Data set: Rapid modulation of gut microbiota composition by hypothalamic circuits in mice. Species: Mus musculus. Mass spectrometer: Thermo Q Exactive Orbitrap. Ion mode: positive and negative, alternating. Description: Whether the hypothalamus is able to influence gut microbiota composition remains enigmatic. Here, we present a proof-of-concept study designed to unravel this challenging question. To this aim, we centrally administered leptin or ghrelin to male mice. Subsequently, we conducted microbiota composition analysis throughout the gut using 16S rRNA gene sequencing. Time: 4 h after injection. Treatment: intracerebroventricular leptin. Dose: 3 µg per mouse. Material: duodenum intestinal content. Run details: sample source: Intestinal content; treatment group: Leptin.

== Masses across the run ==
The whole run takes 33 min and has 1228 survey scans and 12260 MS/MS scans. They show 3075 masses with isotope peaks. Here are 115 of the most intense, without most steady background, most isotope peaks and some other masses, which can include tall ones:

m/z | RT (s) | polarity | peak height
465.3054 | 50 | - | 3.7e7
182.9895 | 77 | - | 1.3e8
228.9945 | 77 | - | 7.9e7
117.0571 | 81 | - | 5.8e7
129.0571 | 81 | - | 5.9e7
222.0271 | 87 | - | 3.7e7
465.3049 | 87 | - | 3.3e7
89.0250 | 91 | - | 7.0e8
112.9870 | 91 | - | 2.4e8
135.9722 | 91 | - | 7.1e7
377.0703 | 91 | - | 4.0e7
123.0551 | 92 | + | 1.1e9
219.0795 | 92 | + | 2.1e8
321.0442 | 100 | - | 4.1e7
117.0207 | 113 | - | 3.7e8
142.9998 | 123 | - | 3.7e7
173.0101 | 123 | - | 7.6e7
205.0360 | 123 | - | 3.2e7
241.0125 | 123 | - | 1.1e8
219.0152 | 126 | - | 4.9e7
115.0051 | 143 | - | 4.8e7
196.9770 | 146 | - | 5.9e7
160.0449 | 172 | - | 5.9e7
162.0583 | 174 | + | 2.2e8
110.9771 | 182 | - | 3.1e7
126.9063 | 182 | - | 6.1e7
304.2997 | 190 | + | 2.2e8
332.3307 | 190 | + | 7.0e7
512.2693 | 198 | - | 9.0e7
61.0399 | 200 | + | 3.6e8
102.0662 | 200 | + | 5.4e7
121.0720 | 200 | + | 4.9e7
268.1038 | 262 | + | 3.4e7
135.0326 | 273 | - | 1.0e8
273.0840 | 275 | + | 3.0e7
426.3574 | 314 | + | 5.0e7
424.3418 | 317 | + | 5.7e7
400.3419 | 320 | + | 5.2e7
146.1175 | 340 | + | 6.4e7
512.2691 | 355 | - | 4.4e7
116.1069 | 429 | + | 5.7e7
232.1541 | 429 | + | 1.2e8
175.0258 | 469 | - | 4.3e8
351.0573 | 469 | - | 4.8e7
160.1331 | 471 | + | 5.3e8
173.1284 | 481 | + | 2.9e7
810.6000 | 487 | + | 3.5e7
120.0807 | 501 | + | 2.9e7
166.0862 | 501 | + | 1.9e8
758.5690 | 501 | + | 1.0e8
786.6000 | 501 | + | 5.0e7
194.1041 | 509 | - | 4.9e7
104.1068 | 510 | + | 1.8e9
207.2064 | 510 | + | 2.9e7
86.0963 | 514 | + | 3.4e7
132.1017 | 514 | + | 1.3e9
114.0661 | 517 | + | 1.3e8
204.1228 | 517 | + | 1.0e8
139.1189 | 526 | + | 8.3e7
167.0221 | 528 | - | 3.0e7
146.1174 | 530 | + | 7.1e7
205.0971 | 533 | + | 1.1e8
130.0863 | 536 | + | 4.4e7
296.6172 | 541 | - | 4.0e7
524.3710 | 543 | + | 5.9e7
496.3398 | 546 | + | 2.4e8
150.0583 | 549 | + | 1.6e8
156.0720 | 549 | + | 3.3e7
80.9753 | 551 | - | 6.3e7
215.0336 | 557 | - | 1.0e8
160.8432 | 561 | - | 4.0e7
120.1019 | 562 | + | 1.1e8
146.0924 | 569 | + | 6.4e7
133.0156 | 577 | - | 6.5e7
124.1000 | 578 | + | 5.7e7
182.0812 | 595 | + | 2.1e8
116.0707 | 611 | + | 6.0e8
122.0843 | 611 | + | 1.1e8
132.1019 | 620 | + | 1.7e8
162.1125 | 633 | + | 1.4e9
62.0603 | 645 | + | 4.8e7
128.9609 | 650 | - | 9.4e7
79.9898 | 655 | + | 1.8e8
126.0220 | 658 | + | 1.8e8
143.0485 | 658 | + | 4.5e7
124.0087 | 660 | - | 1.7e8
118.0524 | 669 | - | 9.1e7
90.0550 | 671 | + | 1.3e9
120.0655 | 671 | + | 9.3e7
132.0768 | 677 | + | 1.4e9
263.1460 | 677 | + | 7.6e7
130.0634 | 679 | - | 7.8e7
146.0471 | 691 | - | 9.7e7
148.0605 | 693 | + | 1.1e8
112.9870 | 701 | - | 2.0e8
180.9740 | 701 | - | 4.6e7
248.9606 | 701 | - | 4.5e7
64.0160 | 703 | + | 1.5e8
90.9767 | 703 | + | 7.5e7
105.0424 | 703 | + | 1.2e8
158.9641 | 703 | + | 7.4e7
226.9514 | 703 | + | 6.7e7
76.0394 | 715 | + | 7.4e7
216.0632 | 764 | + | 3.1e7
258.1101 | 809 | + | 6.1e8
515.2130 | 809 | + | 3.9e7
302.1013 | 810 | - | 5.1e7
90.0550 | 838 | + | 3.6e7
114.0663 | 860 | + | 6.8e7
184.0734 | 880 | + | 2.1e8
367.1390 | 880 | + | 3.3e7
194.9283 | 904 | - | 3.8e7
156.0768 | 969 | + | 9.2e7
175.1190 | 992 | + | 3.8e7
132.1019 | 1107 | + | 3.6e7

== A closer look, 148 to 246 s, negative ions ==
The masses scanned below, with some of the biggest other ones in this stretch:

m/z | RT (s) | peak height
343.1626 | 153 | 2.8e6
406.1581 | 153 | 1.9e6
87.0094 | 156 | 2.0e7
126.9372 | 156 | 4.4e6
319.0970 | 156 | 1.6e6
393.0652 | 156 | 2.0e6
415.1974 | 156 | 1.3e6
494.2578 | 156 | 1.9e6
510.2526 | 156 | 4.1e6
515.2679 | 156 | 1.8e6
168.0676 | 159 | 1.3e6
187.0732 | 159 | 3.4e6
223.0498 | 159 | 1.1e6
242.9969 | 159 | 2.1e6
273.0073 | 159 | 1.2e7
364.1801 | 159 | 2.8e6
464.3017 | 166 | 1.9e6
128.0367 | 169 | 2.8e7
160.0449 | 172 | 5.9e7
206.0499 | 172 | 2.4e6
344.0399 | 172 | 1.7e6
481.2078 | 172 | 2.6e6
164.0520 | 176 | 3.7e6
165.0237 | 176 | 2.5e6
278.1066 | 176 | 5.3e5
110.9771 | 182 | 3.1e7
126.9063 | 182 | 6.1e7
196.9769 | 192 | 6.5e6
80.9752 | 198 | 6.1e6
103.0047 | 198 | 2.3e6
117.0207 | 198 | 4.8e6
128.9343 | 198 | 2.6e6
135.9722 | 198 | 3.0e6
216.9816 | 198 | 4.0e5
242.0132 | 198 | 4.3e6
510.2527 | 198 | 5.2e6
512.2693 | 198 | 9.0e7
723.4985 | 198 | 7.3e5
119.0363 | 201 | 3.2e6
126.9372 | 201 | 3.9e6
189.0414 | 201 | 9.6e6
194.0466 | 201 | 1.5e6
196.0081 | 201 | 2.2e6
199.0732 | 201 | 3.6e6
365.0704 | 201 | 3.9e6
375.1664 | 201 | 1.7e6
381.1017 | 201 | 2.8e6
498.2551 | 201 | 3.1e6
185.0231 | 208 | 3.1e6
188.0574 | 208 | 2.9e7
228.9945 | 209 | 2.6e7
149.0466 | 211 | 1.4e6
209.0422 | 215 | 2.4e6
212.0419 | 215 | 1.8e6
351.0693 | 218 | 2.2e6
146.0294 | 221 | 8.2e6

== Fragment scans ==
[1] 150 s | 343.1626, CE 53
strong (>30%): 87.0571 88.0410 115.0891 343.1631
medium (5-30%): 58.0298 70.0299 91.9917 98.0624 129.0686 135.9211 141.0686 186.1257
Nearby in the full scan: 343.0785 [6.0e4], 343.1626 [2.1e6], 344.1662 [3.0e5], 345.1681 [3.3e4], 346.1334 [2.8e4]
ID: Tentatively CC(=O)NC(C)C(=O)NC(C)C(=O)NC(C)C(=O)NC(C)C(=O)O or a related isomer (C14H24N4O6, [M-H]-).
Peak assignments:
- 343.1631: C14H23N4O6- precursor
- 186.1257: C8H16N3O2-
- 88.0410: C3H6NO2-
- 87.0571: C3H7N2O-
- 70.0299: C3H4NO-
- 58.0298: C2H4NO-

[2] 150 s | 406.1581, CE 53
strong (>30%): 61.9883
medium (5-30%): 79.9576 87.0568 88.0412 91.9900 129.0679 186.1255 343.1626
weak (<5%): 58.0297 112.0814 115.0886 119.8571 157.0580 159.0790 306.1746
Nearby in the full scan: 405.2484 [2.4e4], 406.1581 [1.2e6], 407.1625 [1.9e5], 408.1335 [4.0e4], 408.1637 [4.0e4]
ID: Appears at about the same time as scan 1, and together they fit one molecule, C14H24N4O6, as [M-H]- there and [M+NO3]- here. Going by this scan only: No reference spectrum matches. Tentative formulas, best first: C14H24N5O9- 0.50. Low-mass fragments fit 87.0568 C3H7N2O-.

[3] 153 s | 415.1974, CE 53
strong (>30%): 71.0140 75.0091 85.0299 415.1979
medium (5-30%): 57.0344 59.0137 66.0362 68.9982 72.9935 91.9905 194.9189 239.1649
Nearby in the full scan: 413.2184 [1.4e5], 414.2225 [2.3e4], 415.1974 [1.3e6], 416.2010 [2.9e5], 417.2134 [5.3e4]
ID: C20H31O9-; most likely C20H32O9 as [M-H]-. No structure assigned.
Peak assignments:
- 415.1979: C20H31O9- precursor
- 239.1649: C14H23O3-
- 85.0299: C4H5O2-
- 75.0091: C2H3O3-
- 72.9935: C2HO3-
- 71.0140: C3H3O2-
- 68.9982: C3HO2-
- 59.0137: C2H3O2-
- 57.0344: C3H5O-

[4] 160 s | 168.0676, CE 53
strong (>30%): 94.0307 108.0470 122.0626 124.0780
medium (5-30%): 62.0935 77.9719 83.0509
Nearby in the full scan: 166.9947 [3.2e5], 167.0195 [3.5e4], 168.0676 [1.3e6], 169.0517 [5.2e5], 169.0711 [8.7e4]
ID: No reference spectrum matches. Formula: undetermined. Losses from the precursor: CO2 to 124.0780, CH2O2 to 122.0626, C2H4O2 to 108.0470.

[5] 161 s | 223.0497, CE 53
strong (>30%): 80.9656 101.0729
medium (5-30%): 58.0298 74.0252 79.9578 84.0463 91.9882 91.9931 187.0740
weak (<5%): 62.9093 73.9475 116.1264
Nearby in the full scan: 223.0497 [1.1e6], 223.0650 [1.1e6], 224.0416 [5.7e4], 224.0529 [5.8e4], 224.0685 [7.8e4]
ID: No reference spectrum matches. Formula: undetermined. Low-mass fragments fit 74.0252 C2H4NO2-, 58.0298 C2H4NO-. The spectrum may be mixed.

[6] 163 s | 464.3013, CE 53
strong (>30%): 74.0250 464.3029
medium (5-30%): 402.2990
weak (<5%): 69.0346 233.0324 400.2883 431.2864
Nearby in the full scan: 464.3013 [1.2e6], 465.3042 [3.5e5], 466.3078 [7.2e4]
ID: Level 2: glycocholic acid | C26H43NO6 | [M-H]- | CC(CCC(=O)NCC(=O)O)C1CCC2C3C(O)CC4CC(O)CCC4(C)C3CC(O)C12C Isomers are not excluded.
Peak assignments:
- 464.3029: C26H42NO6- precursor
- 74.0250: C2H4NO2- glycinate
- 69.0346: C4H5O-

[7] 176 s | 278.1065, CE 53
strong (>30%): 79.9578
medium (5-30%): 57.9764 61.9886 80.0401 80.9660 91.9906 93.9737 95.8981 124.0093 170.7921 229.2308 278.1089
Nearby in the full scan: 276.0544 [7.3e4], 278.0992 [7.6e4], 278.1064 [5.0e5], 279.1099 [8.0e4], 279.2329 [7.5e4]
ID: Tentative composition C11H20NO5S-.
Peak assignments:
- 278.1089: C11H20NO5S- precursor
- 80.9660: HO3S-
- 57.9764: CNS-

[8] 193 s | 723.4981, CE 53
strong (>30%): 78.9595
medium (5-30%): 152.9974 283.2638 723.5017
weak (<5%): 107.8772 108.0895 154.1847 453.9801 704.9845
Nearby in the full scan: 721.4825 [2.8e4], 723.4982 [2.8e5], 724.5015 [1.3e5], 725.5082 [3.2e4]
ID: C41H72O8P-; most likely C41H73O8P as [M-H]-. No structure assigned.
Peak assignments:
- 723.5017: C41H72O8P- precursor
- 283.2638: C18H35O2-
- 78.9595: O3P-

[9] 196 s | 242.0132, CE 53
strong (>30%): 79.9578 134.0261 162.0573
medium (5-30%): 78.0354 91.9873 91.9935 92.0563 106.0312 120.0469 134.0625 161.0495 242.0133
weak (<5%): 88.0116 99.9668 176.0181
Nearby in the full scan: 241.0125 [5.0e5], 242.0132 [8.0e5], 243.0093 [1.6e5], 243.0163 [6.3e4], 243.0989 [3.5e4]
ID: C9H8NO5S-; most likely C9H9NO5S as [M-H]-. No structure assigned.

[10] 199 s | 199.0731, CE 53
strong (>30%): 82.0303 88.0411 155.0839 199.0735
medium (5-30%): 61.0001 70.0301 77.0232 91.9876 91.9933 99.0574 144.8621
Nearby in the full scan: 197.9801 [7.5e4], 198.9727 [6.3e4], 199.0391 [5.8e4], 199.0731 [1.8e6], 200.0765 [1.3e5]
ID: Tentative composition C8H11N2O4-.

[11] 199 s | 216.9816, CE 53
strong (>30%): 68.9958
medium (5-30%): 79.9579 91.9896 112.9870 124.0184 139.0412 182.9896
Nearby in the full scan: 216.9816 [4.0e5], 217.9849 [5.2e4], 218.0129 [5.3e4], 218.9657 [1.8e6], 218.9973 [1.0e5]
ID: Tentative composition C7H5O6S-. A better scan would help confirm this. Much of the strong signal is not assigned to this ion.

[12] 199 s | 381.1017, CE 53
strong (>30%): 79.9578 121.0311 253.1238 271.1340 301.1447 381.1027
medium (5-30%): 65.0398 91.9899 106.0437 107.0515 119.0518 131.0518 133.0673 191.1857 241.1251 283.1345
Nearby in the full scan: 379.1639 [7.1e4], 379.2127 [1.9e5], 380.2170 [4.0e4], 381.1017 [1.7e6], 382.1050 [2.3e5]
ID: Tentatively Enterodiol sulfate, O=S(=O)(O)Oc1cccc(CC(CO)C(CO)Cc2cccc(O)c2)c1 (C18H22O7S, [M-H]-).
Candidates for C18H22O7S [M-H]-, with the chance of each:
- Enterodiol sulfate, O=S(=O)(O)Oc1cccc(CC(CO)C(CO)Cc2cccc(O)c2)c1: 0.54
- not listed: 0.46
Peak assignments:
- 381.1027: C18H21O7S- precursor
- 301.1447: C18H21O4-
- 283.1345: C18H19O3-
- 271.1340: C17H19O3-
- 253.1238: C17H17O2-
- 65.0398: C5H5-

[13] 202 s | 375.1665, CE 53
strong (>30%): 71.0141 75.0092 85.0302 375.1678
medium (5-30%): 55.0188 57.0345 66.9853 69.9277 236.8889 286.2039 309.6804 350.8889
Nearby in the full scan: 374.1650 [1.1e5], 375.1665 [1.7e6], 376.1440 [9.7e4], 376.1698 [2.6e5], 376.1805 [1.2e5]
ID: Tentative composition C17H27O9-.
Peak assignments:
- 375.1678: C17H27O9- precursor
- 85.0302: C4H5O2-
- 75.0092: C2H3O3-
- 71.0141: C3H3O2-
- 57.0345: C3H5O-
- 55.0188: C3H3O-

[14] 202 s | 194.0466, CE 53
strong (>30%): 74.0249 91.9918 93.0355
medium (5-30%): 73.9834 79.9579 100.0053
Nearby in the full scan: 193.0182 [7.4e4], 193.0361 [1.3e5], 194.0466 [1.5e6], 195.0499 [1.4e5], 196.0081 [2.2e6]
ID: 4-Hydroxyhippuric acid, O=C(O)CNC(=O)c1ccc(O)cc1; C9H9NO4, [M-H]-. No standard was run.
Candidates for C9H9NO4 [M-H]-, with the chance of each:
- 4-Hydroxyhippuric acid, O=C(O)CNC(=O)c1ccc(O)cc1: 0.93
- not listed: 0.07
Peak assignments:
- 93.0355: C6H5O- from *c1ccc(O)cc1
- 74.0249: C2H4NO2- glycinate

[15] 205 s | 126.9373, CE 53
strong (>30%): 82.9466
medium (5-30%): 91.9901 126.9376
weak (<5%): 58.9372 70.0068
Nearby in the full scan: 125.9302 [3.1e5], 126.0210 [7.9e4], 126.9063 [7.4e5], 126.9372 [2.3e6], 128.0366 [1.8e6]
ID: Reads as inorganic or metal-containing ion.

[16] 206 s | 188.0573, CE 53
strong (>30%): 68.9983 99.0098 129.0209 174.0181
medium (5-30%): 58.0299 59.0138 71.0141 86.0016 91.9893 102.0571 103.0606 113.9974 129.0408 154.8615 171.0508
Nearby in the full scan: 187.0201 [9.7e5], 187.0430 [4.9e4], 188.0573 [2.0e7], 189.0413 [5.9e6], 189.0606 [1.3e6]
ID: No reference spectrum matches. Formula: undetermined. Losses from the precursor: C3H2O3 to 102.0571, C5H7NO3 to 59.0138. Low-mass fragments fit 71.0141 C3H3O2-, 59.0138 C2H3O2-, 58.0299 C2H4NO-.

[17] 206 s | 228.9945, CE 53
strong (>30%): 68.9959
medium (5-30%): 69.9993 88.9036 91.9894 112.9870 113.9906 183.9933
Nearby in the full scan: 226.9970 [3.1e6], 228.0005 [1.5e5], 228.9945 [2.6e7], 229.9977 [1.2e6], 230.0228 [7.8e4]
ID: Composition C4H3F6O4-; not identified further. A better scan would help confirm this.
Peak assignments:
- 68.9959: CF3-

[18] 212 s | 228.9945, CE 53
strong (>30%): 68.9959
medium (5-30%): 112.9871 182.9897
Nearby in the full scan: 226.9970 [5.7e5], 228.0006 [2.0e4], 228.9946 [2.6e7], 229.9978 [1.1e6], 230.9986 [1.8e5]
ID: Tentative composition C4H3F6O4-.
Peak assignments:
- 182.9897: C3HF6O2-
- 68.9959: CF3-

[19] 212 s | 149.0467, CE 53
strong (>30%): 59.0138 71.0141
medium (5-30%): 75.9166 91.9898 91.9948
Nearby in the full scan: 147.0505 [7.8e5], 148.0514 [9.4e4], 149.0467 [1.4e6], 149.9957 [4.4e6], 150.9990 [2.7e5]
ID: Tentative composition C5H9O5-.
Peak assignments:
- 71.0141: C3H3O2-
- 59.0138: C2H3O2-

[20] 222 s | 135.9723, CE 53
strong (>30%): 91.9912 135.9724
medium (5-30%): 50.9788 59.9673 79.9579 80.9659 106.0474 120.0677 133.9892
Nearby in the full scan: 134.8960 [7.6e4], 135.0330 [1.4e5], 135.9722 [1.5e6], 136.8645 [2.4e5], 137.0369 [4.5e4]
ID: Reads as inorganic or metal-containing ion. A better scan would help confirm this.

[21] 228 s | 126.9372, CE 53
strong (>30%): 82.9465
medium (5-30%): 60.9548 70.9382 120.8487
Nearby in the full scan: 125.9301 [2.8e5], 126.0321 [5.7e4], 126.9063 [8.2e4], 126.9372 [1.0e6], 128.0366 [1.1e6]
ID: Reads as inorganic or metal-containing ion.

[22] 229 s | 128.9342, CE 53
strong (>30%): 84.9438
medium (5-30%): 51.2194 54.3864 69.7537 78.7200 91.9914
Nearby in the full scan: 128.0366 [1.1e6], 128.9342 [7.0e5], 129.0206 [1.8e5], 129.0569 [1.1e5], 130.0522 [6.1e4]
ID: Reads as inorganic or metal-containing ion. A better scan would help confirm this.

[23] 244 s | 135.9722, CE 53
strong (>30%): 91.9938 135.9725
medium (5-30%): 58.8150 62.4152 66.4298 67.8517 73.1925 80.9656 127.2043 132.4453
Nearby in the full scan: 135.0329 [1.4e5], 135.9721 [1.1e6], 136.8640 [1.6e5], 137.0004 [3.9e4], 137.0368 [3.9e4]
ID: Reads as inorganic or metal-containing ion. A better scan would help confirm this.

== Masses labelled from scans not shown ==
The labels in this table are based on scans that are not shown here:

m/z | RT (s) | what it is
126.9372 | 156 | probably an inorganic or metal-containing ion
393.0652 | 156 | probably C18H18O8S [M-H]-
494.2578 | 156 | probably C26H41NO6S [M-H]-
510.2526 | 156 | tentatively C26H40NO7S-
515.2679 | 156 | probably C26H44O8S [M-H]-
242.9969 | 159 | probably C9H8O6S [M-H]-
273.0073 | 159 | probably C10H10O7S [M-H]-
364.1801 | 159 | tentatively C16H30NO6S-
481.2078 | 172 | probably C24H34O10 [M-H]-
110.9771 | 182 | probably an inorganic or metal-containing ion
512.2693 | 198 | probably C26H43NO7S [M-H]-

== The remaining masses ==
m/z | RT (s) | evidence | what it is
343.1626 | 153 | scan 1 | tentatively CC(=O)NC(C)C(=O)NC(C)C(=O)NC(C)C(=O)NC(C)C(=O)O or an isomer, C14H24N4O6 [M-H]-
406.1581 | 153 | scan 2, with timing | probably [M+NO3]- of the molecule that gives 343.1626 (C14H24N4O6)
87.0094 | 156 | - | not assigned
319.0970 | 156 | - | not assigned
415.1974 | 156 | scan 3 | probably C20H32O9 [M-H]-
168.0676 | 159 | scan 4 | not assigned
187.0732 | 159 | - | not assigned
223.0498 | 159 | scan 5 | not assigned
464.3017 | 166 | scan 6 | putatively glycocholic acid, C26H43NO6 [M-H]-
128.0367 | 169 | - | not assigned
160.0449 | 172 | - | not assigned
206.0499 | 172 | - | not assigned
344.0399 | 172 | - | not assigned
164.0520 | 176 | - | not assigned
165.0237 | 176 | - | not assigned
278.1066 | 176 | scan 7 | tentatively C11H20NO5S-
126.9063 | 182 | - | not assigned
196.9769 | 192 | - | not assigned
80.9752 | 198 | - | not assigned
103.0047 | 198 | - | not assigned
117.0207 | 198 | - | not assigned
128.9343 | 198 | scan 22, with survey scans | probably an isotope peak of 126.9372
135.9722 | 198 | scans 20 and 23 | probably an inorganic or metal-containing ion
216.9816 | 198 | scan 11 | tentatively C7H5O6S- (the spectrum may be mixed)
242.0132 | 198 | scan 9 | probably C9H9NO5S [M-H]-
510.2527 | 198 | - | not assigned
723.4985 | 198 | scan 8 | probably C41H73O8P [M-H]-
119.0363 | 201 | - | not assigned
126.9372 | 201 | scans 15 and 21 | probably an inorganic or metal-containing ion
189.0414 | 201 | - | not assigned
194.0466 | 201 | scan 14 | 4-Hydroxyhippuric acid, C9H9NO4 [M-H]-
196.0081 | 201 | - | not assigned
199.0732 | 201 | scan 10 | tentatively C8H11N2O4-
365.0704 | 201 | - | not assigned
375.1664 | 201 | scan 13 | tentatively C17H27O9-
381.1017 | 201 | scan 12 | tentatively Enterodiol sulfate, C18H22O7S [M-H]-
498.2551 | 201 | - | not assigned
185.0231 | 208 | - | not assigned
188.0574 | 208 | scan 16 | not assigned
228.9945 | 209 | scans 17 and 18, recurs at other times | probably C4H3F6O4- (perhaps background, or a peak's tail)
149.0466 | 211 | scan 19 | tentatively C5H9O5-
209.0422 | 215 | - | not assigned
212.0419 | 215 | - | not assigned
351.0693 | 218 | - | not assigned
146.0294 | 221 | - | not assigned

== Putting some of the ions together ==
- At 153 s, 2 masses probably come from one molecule, tentatively CC(=O)NC(C)C(=O)NC(C)C(=O)NC(C)C(=O)NC(C)C(=O)O or an isomer (C14H24N4O6): 343.1626 [M-H]- and 406.1581 [M+NO3]-.